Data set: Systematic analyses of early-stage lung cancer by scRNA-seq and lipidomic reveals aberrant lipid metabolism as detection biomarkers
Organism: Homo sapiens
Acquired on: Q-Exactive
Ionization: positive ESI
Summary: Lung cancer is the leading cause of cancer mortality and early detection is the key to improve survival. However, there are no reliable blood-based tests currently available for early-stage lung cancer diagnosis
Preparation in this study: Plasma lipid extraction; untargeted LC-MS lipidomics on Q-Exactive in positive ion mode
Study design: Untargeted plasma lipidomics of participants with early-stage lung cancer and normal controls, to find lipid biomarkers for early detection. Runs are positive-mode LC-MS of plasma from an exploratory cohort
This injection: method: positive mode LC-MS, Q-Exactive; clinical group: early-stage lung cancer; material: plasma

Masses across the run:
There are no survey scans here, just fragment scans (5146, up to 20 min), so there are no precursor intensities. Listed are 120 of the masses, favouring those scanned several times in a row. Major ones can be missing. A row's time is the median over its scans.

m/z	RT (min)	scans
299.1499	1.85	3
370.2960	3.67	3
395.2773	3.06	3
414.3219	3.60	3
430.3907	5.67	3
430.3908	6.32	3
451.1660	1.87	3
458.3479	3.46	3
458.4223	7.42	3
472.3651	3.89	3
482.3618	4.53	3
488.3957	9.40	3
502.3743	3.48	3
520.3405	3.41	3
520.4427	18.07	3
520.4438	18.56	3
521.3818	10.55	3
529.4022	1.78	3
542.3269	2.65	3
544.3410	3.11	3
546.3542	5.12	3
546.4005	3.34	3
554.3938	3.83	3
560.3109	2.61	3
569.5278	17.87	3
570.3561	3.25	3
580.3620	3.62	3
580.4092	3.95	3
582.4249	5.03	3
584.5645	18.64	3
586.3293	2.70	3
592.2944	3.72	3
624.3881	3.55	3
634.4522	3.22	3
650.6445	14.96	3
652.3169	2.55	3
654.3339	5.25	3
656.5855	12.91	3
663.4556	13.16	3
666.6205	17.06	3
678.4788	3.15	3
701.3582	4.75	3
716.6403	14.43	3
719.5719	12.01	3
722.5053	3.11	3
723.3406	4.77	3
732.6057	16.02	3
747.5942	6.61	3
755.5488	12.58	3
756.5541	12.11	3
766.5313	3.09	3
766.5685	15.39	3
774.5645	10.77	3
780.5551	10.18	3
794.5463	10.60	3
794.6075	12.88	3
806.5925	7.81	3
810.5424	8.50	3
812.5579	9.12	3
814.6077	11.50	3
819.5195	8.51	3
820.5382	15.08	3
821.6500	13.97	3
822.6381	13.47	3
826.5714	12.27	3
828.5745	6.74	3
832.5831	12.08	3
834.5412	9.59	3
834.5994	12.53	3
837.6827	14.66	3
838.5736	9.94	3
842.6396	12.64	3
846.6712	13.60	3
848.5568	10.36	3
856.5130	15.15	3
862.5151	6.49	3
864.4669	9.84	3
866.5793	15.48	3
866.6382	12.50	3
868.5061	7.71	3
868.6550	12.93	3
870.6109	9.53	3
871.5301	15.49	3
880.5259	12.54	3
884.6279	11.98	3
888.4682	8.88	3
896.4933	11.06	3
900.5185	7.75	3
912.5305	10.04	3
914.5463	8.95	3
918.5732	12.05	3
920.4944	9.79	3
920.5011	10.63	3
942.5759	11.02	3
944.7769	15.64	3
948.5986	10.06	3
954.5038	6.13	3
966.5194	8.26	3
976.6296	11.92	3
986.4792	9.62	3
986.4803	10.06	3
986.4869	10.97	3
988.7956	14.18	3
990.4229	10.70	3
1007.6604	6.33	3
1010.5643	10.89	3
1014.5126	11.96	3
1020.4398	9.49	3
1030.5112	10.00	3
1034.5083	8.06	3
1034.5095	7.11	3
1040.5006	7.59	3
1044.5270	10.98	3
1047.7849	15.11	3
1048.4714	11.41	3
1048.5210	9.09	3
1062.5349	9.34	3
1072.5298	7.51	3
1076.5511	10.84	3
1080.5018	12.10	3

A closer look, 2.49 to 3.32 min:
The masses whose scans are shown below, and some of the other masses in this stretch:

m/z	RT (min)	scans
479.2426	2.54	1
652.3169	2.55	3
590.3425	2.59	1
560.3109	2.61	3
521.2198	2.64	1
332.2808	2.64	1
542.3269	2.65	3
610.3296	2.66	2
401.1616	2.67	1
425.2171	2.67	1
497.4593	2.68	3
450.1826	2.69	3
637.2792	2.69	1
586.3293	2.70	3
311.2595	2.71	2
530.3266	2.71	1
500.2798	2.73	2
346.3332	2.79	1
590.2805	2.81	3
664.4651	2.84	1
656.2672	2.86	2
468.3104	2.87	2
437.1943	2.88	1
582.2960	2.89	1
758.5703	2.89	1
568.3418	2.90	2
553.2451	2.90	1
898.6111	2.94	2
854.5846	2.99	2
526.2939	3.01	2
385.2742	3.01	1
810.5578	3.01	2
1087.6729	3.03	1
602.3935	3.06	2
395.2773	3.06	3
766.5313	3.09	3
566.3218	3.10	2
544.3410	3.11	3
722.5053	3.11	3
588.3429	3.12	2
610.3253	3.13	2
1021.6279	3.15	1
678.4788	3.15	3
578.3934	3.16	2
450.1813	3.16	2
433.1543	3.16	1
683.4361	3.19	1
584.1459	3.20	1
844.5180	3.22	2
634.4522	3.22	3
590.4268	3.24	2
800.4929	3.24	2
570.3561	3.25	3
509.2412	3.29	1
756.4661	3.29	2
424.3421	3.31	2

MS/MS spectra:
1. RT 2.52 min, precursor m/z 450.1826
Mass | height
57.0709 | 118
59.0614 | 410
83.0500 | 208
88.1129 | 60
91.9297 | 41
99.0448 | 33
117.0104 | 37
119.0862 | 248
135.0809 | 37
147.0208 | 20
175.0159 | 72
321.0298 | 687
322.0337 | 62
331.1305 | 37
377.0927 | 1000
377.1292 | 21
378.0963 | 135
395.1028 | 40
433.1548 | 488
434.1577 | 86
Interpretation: Tentative formulas, best first: C28H24N3O3+, score 0.77; C20H28N5O5S+, score 0.09. If right, neutral C28H23N3O3, [M+H]+. Assuming C28H24N3O3+: peaks explained: 433.1548 C28H21N2O3+, 377.0927 C24H13N2O3+, 119.0862 C9H11+, 83.0500 C5H7O+, 59.0614 C2H7N2+, 57.0709 C4H9+. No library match.

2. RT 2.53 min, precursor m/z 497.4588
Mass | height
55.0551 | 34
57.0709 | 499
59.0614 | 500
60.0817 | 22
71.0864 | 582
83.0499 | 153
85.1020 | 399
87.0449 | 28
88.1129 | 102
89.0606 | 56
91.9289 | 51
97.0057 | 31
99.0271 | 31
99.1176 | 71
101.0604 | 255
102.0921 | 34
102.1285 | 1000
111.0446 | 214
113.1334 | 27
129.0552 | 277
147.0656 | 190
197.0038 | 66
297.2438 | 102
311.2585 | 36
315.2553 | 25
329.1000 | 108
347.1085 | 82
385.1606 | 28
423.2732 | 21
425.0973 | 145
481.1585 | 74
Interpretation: Ion formula C31H61O4+; adduct and structure open. Likely class: Fatty Acyls.
Fragment ions: 57.0709 = C4H9+; 71.0864 = C5H11+; 83.0499 = C5H7O+; 85.1020 = C6H13+; 99.1176 = C7H15+; 101.0604 = C5H9O2+; 111.0446 = C6H7O2+; 129.0552 = C6H9O3+; 147.0656 = C6H11O4+; 297.2438 = C18H33O3+

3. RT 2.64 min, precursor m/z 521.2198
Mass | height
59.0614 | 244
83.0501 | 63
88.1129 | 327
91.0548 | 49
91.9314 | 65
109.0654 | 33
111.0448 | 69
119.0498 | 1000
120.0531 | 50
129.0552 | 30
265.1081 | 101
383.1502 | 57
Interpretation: Small ions: 88.1129 C5H14N+, 59.0614 C2H7N2+. No formula scored well. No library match.

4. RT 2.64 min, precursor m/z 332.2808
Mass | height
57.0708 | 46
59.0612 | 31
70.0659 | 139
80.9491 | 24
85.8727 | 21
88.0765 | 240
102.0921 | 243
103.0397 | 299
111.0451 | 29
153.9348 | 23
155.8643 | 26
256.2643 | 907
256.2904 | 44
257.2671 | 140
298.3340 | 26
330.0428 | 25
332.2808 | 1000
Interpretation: Best ion formula, uncertain: C18H38NO4+.
Fragment ions: 57.0708 = C4H9+; 70.0659 = C4H8N+; 88.0765 = C4H10NO+; 102.0921 = C5H12NO+; 103.0397 = C4H7O3+; 256.2643 = C16H34NO+ (C2H4O3 lost); 332.2808 = C18H38NO4+ precursor

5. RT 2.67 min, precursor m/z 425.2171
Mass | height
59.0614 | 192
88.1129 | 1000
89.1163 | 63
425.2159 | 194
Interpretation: C26H30N2NaO2+; most likely C13H15NO as [2M+Na]+. No structure assigned. This ion alone may not settle the call.
Fragment ions: 59.0614 = C2H7N2+; 88.1129 = C5H14N+

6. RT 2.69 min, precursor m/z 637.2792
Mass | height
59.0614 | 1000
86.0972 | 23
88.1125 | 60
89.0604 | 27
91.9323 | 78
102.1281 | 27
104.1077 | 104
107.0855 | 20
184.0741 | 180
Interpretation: Small ions: 104.1077 C5H14NO+, 88.1125 C5H14N+, 59.0614 C2H7N2+. No formula scored well. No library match.

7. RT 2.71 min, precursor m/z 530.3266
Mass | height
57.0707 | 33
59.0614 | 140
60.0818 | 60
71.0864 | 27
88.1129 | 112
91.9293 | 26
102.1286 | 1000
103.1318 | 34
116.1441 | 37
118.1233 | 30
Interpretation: Small ions: 102.1286 C6H16N+, 88.1129 C5H14N+, 60.0818 C3H10N+, 59.0614 C2H7N2+. No formula scored well. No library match.

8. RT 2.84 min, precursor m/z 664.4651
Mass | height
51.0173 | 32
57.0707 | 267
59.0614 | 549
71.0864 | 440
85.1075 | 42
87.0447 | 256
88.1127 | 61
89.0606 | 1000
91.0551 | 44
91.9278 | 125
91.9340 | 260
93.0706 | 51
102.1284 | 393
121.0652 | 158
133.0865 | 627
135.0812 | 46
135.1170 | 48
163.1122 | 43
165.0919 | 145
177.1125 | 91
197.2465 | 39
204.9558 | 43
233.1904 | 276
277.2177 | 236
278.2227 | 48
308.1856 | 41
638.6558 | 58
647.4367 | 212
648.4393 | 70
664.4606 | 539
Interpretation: Small ions: 102.1284 C6H16N+, 93.0706 C7H9+, 89.0606 C4H9O2+, 88.1127 C5H14N+, 87.0447 C4H7O2+, 71.0864 C5H11+, 59.0614 C2H7N2+, 57.0707 C4H9+. Possible markers: 89.0606 (polyethylene glycol unit). Tentative formulas, best first: C35H62N5O7+, score 0.25. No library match.

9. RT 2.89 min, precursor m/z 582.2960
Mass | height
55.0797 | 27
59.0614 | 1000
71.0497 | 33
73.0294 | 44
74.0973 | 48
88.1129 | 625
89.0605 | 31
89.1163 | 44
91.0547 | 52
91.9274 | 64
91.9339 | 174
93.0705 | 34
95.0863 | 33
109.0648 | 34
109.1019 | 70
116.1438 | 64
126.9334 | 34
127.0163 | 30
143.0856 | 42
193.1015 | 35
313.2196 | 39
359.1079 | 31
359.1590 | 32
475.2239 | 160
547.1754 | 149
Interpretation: Small ions: 116.1438 C7H18N+, 109.1019 C8H13+, 91.0547 C7H7+, 88.1129 C5H14N+, 59.0614 C2H7N2+. No formula scored well. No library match.

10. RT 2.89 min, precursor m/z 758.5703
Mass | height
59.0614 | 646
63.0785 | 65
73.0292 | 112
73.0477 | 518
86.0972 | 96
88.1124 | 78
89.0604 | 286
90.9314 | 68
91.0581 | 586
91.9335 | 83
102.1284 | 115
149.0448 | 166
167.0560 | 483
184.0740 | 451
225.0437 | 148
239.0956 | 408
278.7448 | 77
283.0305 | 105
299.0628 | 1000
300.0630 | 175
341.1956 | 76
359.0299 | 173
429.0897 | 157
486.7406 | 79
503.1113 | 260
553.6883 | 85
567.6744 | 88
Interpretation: Best ion formula, uncertain: C42H81NO8P+.

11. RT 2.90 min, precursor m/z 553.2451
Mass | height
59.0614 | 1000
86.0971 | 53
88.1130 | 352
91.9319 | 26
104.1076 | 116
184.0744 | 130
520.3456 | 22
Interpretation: Small ions: 104.1076 C5H14NO+, 88.1130 C5H14N+, 86.0971 C5H12N+, 59.0614 C2H7N2+. No formula scored well. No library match.

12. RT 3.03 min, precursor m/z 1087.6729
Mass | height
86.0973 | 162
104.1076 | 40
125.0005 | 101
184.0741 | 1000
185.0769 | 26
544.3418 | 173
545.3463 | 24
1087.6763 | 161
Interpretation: Best ion formula, uncertain: C56H101N2O14P2+.
Fragment ions: 86.0973 = C5H12N+; 125.0005 = C2H6O4P+; 1087.6763 = C56H101N2O14P2+ precursor

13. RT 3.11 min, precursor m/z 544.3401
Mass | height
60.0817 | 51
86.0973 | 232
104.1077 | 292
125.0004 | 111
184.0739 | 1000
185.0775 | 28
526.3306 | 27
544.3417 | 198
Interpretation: lysophosphatidylcholine; LPC 20:4; C28H50NO7P; [M+H]+. The chain is known only by its carbons and double bonds.
Fragment ions: 60.0817 = C3H10N+; 86.0973 = C5H12N+; 104.1077 = C5H14NO+; 125.0004 = C2H6O4P+; 544.3417 = C28H51NO7P+ precursor

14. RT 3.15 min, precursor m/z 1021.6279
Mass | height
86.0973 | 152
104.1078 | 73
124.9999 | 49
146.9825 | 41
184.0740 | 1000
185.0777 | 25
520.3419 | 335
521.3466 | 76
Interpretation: Small ions: 104.1078 C5H14NO+, 86.0973 C5H12N+. No formula scored well. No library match.

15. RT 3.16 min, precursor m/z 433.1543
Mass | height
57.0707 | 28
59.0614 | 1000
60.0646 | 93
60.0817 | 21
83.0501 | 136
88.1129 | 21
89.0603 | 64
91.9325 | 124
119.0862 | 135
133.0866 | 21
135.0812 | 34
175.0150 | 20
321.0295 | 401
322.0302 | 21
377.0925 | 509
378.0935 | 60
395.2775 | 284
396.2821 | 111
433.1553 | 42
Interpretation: Losses from the precursor: C4H8 to 377.0925. Small ions: 119.0862 C9H11+, 89.0603 C4H9O2+, 59.0614 C2H7N2+. No formula scored well. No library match.

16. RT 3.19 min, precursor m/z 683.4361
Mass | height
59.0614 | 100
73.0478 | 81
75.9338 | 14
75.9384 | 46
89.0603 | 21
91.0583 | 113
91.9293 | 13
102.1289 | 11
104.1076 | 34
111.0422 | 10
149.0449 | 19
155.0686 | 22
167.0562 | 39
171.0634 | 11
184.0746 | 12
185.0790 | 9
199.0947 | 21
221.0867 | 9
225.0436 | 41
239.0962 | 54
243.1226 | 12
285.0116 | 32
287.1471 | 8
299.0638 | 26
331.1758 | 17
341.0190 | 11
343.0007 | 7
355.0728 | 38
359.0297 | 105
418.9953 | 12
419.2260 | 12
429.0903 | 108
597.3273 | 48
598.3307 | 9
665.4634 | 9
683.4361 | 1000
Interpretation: Ion formula C35H64NaO11+; adduct and structure open. This ion alone may not settle the call.

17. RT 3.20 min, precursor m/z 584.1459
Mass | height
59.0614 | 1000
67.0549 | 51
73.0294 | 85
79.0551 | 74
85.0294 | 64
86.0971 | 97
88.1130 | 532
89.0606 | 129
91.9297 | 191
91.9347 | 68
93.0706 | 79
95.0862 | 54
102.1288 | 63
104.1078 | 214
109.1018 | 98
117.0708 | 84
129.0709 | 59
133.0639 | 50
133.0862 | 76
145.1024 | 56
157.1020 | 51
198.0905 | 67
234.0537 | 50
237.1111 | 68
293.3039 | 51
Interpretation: Small ions: 157.1020 C12H13+, 145.1024 C11H13+, 129.0709 C10H9+, 117.0708 C9H9+, 109.1018 C8H13+, 104.1078 C5H14NO+, 102.1288 C6H16N+, 95.0862 C7H11+, 93.0706 C7H9+, 89.0606 C4H9O2+, 88.1130 C5H14N+, 86.0971 C5H12N+, 85.0294 C4H5O2+, 79.0551 C6H7+, 73.0294 C3H5O2+, 67.0549 C5H7+, 59.0614 C2H7N2+. Possible markers: 104.1078 (choline). No formula scored well. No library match.

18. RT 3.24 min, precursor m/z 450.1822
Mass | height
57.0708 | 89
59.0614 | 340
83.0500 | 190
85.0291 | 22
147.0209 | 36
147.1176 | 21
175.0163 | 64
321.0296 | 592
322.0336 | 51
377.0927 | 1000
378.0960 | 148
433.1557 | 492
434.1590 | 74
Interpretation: Losses from the precursor: NH3 to 433.1557. Tentative formulas, best first: C28H24N3O3+, score 0.75; C20H28N5O5S+, score 0.16. If right, neutral C28H23N3O3, [M+H]+. Assuming C28H24N3O3+: peaks explained: 433.1557 C28H21N2O3+, 377.0927 C24H13N2O3+, 83.0500 C5H7O+, 59.0614 C2H7N2+, 57.0708 C4H9+. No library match.

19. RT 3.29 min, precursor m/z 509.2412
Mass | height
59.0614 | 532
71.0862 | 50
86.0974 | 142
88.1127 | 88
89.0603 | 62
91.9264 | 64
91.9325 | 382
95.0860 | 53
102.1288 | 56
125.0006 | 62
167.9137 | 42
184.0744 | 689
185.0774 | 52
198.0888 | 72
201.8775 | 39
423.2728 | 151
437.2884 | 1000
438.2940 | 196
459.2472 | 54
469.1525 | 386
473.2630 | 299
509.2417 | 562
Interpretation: Small ions: 102.1288 C6H16N+, 95.0860 C7H11+, 89.0603 C4H9O2+, 88.1127 C5H14N+, 86.0974 C5H12N+, 71.0862 C5H11+, 59.0614 C2H7N2+. No formula scored well. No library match.

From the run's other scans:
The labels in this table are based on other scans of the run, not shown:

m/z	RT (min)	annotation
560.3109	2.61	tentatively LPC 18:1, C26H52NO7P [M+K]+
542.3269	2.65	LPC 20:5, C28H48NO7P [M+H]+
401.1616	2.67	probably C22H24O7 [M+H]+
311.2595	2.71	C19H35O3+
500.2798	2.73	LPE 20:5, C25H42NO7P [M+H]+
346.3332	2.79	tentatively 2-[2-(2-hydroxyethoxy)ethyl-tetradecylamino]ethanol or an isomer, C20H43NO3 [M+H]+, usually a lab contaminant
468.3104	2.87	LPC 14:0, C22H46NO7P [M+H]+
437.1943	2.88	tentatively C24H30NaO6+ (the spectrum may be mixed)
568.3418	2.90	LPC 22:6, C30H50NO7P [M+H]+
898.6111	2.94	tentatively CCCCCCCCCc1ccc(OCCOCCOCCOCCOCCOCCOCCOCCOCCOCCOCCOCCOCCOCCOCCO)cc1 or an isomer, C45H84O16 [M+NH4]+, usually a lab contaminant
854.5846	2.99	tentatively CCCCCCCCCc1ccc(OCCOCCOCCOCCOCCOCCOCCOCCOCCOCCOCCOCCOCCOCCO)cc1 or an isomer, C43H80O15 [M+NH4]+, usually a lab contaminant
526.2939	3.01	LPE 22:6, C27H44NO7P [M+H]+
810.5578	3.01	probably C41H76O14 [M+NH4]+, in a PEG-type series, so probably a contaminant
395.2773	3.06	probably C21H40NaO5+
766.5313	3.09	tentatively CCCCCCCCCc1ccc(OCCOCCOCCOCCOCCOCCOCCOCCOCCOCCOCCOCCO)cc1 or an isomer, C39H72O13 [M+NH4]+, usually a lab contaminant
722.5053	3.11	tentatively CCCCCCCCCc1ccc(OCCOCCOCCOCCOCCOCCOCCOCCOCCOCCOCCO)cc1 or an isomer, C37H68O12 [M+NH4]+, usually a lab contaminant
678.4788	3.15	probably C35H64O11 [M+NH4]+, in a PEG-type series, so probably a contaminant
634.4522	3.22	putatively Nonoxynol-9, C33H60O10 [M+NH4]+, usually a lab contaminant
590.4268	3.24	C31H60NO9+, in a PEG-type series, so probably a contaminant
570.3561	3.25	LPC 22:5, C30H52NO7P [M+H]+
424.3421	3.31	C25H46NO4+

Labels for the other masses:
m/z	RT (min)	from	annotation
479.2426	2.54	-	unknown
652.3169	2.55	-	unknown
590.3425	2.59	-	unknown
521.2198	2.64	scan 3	unknown
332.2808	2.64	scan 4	tentatively C18H38NO4+
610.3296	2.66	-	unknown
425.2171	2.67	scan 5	probably C13H15NO [2M+Na]+
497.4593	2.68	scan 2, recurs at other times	C31H61O4+ (perhaps background, or a peak's tail)
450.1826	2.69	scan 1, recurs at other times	unknown (perhaps background, or a peak's tail)
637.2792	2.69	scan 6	unknown
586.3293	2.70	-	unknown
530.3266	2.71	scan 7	unknown
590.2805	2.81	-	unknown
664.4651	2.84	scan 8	unknown
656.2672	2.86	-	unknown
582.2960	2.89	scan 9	unknown
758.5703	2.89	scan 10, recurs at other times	tentatively C42H81NO8P+ (perhaps background, or a peak's tail)
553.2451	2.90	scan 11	unknown
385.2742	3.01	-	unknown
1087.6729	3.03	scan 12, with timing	probably [2M+H]+ of the molecule that gives 544.3410 (LPC 20:4)
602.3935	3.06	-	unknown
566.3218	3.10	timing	probably [M+Na]+ of the molecule that gives 544.3410 (LPC 20:4)
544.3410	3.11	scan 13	LPC 20:4, C28H50NO7P [M+H]+
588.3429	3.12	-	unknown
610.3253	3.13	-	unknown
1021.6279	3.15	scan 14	unknown
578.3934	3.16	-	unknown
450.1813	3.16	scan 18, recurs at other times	unknown (perhaps background, or a peak's tail)
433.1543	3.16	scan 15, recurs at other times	unknown (perhaps background, or a peak's tail)
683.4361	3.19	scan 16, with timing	probably [M+Na]+ of the molecule that gives 678.4788 (C35H64O11), in a PEG-type series, so probably a contaminant
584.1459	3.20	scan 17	unknown
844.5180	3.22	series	likely a PEG-type polymer or detergent, one of a series 44.026 Da apart in neutral mass
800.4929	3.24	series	likely a PEG-type polymer or detergent, one of a series 44.026 Da apart in neutral mass
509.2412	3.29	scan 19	unknown
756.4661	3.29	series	likely a PEG-type polymer or detergent, one of a series 44.026 Da apart in neutral mass

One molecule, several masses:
- At 3.11 min, 3 masses probably come from one molecule, LPC 20:4 (C28H50NO7P): 544.3410 [M+H]+, 566.3218 [M+Na]+ and 1087.6729 [2M+H]+.
- At 3.15 min, 2 masses probably come from one molecule, C35H64O11, in a PEG-type series, so probably a contaminant: 678.4788 [M+NH4]+ and 683.4361 [M+Na]+.